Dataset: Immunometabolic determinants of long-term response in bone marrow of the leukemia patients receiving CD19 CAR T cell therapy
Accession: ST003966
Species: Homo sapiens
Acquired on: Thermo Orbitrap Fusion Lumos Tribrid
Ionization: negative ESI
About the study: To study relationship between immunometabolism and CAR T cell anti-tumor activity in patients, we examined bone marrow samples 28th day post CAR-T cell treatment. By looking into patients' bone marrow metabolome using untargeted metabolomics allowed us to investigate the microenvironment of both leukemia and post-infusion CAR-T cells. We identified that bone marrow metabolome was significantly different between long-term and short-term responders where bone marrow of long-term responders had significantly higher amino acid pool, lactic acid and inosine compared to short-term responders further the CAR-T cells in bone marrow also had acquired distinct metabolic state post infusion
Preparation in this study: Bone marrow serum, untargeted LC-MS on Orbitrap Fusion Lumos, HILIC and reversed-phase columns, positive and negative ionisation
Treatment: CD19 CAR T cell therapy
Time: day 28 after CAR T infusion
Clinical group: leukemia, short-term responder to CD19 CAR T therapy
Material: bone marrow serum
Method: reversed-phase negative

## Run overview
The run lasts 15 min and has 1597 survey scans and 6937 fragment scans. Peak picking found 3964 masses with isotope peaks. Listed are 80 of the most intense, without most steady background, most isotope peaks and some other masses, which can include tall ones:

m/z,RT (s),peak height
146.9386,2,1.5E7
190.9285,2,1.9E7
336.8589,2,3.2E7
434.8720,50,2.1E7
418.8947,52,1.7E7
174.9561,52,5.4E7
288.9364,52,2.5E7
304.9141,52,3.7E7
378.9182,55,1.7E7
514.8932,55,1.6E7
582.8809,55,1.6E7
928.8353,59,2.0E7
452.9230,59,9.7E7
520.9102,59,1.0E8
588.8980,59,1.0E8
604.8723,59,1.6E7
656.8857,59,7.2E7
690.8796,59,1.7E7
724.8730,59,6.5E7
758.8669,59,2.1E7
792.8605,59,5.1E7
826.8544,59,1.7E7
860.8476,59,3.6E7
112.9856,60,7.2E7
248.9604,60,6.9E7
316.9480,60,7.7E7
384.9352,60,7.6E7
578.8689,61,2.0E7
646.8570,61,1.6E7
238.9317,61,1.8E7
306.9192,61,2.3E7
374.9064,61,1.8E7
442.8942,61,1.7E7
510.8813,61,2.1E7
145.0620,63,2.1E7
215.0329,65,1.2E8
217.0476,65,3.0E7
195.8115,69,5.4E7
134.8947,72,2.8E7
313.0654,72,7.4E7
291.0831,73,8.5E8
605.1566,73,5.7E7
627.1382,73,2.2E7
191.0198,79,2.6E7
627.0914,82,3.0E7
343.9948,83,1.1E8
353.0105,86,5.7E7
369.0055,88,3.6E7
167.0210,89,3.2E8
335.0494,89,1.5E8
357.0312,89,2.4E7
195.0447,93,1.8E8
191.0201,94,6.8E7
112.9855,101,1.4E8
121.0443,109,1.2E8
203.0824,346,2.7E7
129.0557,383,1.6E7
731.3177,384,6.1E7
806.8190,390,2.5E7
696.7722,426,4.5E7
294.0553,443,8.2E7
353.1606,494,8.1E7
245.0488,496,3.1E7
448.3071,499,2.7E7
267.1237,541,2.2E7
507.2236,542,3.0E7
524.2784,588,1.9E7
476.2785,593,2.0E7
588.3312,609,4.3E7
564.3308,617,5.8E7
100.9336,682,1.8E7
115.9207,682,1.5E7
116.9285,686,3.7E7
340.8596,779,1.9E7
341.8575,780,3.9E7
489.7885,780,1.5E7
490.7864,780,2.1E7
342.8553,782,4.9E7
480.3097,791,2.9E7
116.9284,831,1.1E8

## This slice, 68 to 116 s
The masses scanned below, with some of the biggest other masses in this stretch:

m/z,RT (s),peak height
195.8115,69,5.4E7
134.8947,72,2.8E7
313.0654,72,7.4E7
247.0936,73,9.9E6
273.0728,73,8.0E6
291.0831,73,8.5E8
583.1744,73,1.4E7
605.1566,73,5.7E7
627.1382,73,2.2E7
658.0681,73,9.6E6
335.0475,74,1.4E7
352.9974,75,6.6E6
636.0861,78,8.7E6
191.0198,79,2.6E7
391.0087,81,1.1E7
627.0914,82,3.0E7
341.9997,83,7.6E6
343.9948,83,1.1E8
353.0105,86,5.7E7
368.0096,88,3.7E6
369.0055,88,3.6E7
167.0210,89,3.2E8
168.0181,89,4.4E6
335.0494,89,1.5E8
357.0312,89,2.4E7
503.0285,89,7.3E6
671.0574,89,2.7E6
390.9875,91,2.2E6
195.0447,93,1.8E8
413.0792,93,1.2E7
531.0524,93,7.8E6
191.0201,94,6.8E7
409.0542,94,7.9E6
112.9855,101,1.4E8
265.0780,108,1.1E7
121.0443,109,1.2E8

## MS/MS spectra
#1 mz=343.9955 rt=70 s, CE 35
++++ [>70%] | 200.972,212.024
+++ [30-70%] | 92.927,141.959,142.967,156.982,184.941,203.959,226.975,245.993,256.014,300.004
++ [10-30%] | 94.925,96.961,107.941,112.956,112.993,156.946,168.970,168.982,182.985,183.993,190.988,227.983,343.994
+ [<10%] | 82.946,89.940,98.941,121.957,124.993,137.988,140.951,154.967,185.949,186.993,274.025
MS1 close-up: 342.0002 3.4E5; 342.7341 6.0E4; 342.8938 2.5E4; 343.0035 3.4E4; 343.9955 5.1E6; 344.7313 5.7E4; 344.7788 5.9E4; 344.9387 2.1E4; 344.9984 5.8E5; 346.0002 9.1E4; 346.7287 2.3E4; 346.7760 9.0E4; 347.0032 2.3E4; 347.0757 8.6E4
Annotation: Likely inorganic or metal-containing ion.

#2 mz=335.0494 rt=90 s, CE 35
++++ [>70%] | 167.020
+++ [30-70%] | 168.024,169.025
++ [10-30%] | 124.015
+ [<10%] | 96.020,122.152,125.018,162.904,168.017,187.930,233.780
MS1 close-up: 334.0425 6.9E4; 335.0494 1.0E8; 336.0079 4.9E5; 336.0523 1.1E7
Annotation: The ion is C10H7N8O6-. Likely class: Imidazopyrimidines.
Peaks:
169.025 C6H5N2O4-
167.020 C5H3N4O3-
124.015 C4H2N3O2-
96.020 C3H2N3O-

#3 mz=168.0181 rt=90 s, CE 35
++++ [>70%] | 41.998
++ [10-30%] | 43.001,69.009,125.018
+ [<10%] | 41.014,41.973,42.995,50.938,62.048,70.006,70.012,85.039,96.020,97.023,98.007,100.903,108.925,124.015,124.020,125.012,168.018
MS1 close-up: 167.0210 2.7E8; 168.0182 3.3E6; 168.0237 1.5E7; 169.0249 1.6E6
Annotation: Unknown. The spectrum may be mixed.

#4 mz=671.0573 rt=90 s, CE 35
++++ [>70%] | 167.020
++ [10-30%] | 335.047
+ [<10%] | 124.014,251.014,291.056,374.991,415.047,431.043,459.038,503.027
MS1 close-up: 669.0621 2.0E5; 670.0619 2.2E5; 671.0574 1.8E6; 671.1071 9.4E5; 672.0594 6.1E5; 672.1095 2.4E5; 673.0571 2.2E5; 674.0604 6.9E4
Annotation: Formula candidates: C16H24N4O23P-, score 0.20.

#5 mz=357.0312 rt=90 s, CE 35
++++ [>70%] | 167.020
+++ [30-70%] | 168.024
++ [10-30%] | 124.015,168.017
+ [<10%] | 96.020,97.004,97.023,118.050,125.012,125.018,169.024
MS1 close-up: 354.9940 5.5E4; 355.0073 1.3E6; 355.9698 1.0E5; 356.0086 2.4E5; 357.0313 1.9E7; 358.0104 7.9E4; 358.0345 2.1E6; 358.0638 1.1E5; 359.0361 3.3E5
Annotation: The ion is C10H6N8NaO6-. This ion alone may not settle the call.
Peaks:
167.020 C5H3N4O3-
124.015 C4H2N3O2-
96.020 C3H2N3O-

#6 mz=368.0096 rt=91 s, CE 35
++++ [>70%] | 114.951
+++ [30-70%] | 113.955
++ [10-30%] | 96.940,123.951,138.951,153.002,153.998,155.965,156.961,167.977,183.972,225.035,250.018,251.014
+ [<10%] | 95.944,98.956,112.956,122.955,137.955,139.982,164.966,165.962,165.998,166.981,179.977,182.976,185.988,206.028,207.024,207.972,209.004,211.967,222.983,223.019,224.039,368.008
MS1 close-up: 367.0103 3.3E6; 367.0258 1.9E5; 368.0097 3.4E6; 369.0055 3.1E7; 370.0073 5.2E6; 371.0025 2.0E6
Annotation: Likely inorganic or metal-containing ion.

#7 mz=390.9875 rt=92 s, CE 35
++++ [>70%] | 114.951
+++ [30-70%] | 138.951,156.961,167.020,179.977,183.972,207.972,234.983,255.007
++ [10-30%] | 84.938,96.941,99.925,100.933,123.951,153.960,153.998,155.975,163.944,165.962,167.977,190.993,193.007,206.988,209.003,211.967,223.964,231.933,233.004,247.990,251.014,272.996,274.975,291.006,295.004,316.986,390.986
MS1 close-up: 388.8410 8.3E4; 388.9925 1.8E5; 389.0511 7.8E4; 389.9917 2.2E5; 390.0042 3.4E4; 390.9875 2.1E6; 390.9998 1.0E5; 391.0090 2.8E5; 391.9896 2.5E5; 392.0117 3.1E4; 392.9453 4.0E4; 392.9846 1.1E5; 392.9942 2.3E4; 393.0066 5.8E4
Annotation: Likely inorganic or metal-containing ion.

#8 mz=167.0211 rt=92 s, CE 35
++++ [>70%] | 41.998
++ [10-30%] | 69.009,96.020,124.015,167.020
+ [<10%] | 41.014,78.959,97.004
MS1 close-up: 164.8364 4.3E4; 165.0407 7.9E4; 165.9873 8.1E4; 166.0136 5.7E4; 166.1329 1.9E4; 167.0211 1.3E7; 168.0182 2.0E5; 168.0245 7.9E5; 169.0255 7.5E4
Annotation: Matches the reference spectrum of Uric acid. Formula C5H4N4O3, ion [M-H]-, structure Oc1nc(O)c2nc(O)[nH]c2n1. Belongs to Imidazopyrimidines.
Peaks:
167.020 C5H3N4O3- precursor
124.015 C4H2N3O2- (HNCO lost)
97.004 C3HN2O2- (C2H2N2O lost)
96.020 C3H2N3O- (C2HNO2 lost)
69.009 C2HN2O- (C3H2N2O2 lost)
41.998 CNO-

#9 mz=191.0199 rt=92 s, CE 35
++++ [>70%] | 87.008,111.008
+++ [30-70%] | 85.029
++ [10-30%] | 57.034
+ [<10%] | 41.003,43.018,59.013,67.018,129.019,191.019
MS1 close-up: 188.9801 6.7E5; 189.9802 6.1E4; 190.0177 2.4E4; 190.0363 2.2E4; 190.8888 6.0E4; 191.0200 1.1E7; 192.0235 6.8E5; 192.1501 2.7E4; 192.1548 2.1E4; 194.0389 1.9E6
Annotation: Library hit: Citric acid; C6H8O7; [M-H]-; O=C(O)CC(O)(CC(=O)O)C(=O)O. Class: Carboxylic acids and derivatives.
Peaks:
191.019 C6H7O7- precursor
129.019 C5H5O4- (CH2O3 lost)
111.008 C5H3O3- (CH4O4 lost)
87.008 C3H3O3-
85.029 C4H5O2-
67.018 C4H3O-
59.013 C2H3O2- acetate or sugar cross-ring ion
57.034 C3H5O-
43.018 C2H3O-
41.003 C2HO-

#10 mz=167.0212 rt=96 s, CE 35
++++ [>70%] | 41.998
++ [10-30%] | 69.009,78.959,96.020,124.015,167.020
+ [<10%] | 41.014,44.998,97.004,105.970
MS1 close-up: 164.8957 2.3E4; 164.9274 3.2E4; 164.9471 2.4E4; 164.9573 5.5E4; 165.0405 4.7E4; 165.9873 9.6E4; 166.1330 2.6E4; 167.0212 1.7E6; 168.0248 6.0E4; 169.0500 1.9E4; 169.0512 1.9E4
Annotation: C5H4N4O3, seen as [M-H]-. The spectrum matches Uric acid, Oc1nc(O)c2nc(O)[nH]c2n1 (MSI level 2). Belongs to Organoheterocyclic compounds / Imidazopyrimidines.
Peaks:
167.020 C5H3N4O3- precursor
124.015 C4H2N3O2- (HNCO lost)
97.004 C3HN2O2- (C2H2N2O lost)
96.020 C3H2N3O- (C2HNO2 lost)
69.009 C2HN2O- (C3H2N2O2 lost)
41.998 CNO-

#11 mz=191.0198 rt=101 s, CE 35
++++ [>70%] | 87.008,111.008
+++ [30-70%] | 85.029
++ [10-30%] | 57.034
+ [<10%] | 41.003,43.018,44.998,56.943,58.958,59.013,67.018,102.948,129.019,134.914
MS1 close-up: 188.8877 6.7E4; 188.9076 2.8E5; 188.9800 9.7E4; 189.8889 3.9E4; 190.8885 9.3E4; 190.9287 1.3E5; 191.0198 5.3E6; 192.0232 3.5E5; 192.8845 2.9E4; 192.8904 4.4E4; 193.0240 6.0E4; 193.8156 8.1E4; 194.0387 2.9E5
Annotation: [M-H]-, C6H8O7, O=C(O)CC(O)(CC(=O)O)C(=O)O, Citric acid [level 2]. Belongs to Organic acids and derivatives > Carboxylic acids and derivatives.
Peaks:
129.019 C5H5O4- (CH2O3 lost)
111.008 C5H3O3- (CH4O4 lost)
87.008 C3H3O3-
85.029 C4H5O2-
67.018 C4H3O-
59.013 C2H3O2- acetate or sugar cross-ring ion
57.034 C3H5O-
43.018 C2H3O-
41.003 C2HO-

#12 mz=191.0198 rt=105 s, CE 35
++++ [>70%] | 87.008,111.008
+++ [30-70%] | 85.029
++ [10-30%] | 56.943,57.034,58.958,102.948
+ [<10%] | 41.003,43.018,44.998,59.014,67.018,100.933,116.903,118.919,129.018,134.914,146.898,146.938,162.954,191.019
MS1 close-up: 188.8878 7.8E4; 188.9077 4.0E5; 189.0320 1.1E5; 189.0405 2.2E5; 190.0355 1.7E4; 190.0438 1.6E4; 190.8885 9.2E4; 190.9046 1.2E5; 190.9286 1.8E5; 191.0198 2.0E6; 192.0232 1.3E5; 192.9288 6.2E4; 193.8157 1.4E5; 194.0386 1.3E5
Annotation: Level 2: Citric acid | C6H8O7 | [M-H]- | C(=O)(O)CC(O)(CC(=O)O)C(=O)O.
Peaks:
191.019 C6H7O7- precursor
129.018 C5H5O4- (CH2O3 lost)
111.008 C5H3O3- (CH4O4 lost)
87.008 C3H3O3-
85.029 C4H5O2-
67.018 C4H3O-
59.014 C2H3O2- acetate or sugar cross-ring ion
57.034 C3H5O-
44.998 CHO2-
43.018 C2H3O-
41.003 C2HO-

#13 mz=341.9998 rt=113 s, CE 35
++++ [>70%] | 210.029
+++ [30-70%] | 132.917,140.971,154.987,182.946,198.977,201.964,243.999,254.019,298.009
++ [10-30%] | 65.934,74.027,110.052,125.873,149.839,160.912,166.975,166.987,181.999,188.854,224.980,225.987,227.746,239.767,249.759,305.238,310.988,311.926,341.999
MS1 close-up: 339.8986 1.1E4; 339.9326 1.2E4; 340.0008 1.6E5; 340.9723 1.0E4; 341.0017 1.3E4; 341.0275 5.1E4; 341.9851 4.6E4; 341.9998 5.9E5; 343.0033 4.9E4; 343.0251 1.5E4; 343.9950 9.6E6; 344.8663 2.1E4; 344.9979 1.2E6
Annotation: Likely inorganic or metal-containing ion.

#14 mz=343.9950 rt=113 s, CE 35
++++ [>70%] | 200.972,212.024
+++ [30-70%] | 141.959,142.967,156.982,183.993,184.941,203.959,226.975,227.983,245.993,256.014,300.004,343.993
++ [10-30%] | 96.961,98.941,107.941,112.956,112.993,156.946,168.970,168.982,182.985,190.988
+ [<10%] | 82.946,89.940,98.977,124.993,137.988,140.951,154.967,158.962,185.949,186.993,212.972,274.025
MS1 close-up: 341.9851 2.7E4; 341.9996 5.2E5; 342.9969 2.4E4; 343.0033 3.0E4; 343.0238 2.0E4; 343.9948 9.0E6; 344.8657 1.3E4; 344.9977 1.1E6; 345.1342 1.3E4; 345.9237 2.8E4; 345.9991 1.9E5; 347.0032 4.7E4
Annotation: Likely inorganic or metal-containing ion.

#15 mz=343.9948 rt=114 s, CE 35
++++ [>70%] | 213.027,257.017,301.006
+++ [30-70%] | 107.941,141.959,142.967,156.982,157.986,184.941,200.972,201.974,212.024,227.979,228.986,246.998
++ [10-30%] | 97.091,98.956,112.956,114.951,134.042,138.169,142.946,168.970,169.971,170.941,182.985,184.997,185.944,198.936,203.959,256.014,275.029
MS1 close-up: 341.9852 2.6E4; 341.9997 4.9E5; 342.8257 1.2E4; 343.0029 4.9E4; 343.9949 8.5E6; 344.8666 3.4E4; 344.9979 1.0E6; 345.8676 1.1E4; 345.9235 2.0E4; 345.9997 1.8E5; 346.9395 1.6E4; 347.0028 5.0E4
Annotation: Likely inorganic or metal-containing ion.

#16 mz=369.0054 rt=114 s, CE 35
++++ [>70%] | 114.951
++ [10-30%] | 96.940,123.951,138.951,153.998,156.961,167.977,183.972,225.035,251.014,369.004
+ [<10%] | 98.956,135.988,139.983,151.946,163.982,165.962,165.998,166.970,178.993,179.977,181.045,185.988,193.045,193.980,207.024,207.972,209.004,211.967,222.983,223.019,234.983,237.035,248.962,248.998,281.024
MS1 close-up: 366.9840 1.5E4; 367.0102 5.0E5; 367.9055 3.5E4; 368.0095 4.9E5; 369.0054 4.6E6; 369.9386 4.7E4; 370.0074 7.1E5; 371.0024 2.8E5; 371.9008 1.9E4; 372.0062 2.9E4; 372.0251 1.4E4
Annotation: Likely inorganic or metal-containing ion.

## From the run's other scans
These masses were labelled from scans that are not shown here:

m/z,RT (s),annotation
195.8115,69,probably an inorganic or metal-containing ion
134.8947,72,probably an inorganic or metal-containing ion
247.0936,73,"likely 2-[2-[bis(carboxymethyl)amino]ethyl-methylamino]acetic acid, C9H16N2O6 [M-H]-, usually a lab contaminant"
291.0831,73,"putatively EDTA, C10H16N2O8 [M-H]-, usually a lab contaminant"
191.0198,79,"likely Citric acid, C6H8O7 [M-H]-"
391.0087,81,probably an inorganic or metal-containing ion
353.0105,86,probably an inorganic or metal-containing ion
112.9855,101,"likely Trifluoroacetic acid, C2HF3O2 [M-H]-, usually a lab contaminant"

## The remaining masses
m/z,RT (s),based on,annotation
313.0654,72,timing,"probably [M+Na-2H]- of the molecule that gives 291.0831 (putatively EDTA), usually a lab contaminant"
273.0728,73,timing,"probably [M-H-H2O]- of the molecule that gives 291.0831 (putatively EDTA), usually a lab contaminant"
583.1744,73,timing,"probably [2M-H]- of the molecule that gives 291.0831 (putatively EDTA), usually a lab contaminant"
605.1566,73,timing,"probably [2M+Na-2H]- of the molecule that gives 291.0831 (putatively EDTA), usually a lab contaminant"
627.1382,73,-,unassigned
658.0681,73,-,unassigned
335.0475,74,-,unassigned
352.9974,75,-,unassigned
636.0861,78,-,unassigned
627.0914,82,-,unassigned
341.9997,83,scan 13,probably an inorganic or metal-containing ion
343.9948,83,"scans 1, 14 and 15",probably an inorganic or metal-containing ion
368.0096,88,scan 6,probably an inorganic or metal-containing ion
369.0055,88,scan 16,probably an inorganic or metal-containing ion
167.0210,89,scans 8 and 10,"putatively Uric acid, C5H4N4O3 [M-H]-"
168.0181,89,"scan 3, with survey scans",probably an isotope peak of 167.0210
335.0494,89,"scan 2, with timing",probably [2M-H]- of the molecule that gives 167.0210 (putatively Uric acid)
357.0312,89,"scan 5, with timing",probably [2M+Na-2H]- of the molecule that gives 167.0210 (putatively Uric acid)
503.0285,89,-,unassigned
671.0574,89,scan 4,unassigned
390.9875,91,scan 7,probably an inorganic or metal-containing ion
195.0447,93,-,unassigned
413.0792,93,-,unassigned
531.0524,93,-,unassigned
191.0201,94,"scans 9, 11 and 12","putatively Citric acid, C6H8O7 [M-H]-"
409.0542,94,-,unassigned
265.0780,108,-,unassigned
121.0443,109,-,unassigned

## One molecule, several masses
- At 73 s, 5 masses probably come from one molecule, putatively EDTA (C10H16N2O8), usually a lab contaminant: 291.0831 [M-H]-, 313.0654 [M+Na-2H]-, 273.0728 [M-H-H2O]-, 583.1744 [2M-H]- and 605.1566 [2M+Na-2H]-.
- At 89 s, 3 masses probably come from one molecule, putatively Uric acid (C5H4N4O3): 167.0210 [M-H]-, 335.0494 [2M-H]- and 357.0312 [2M+Na-2H]-.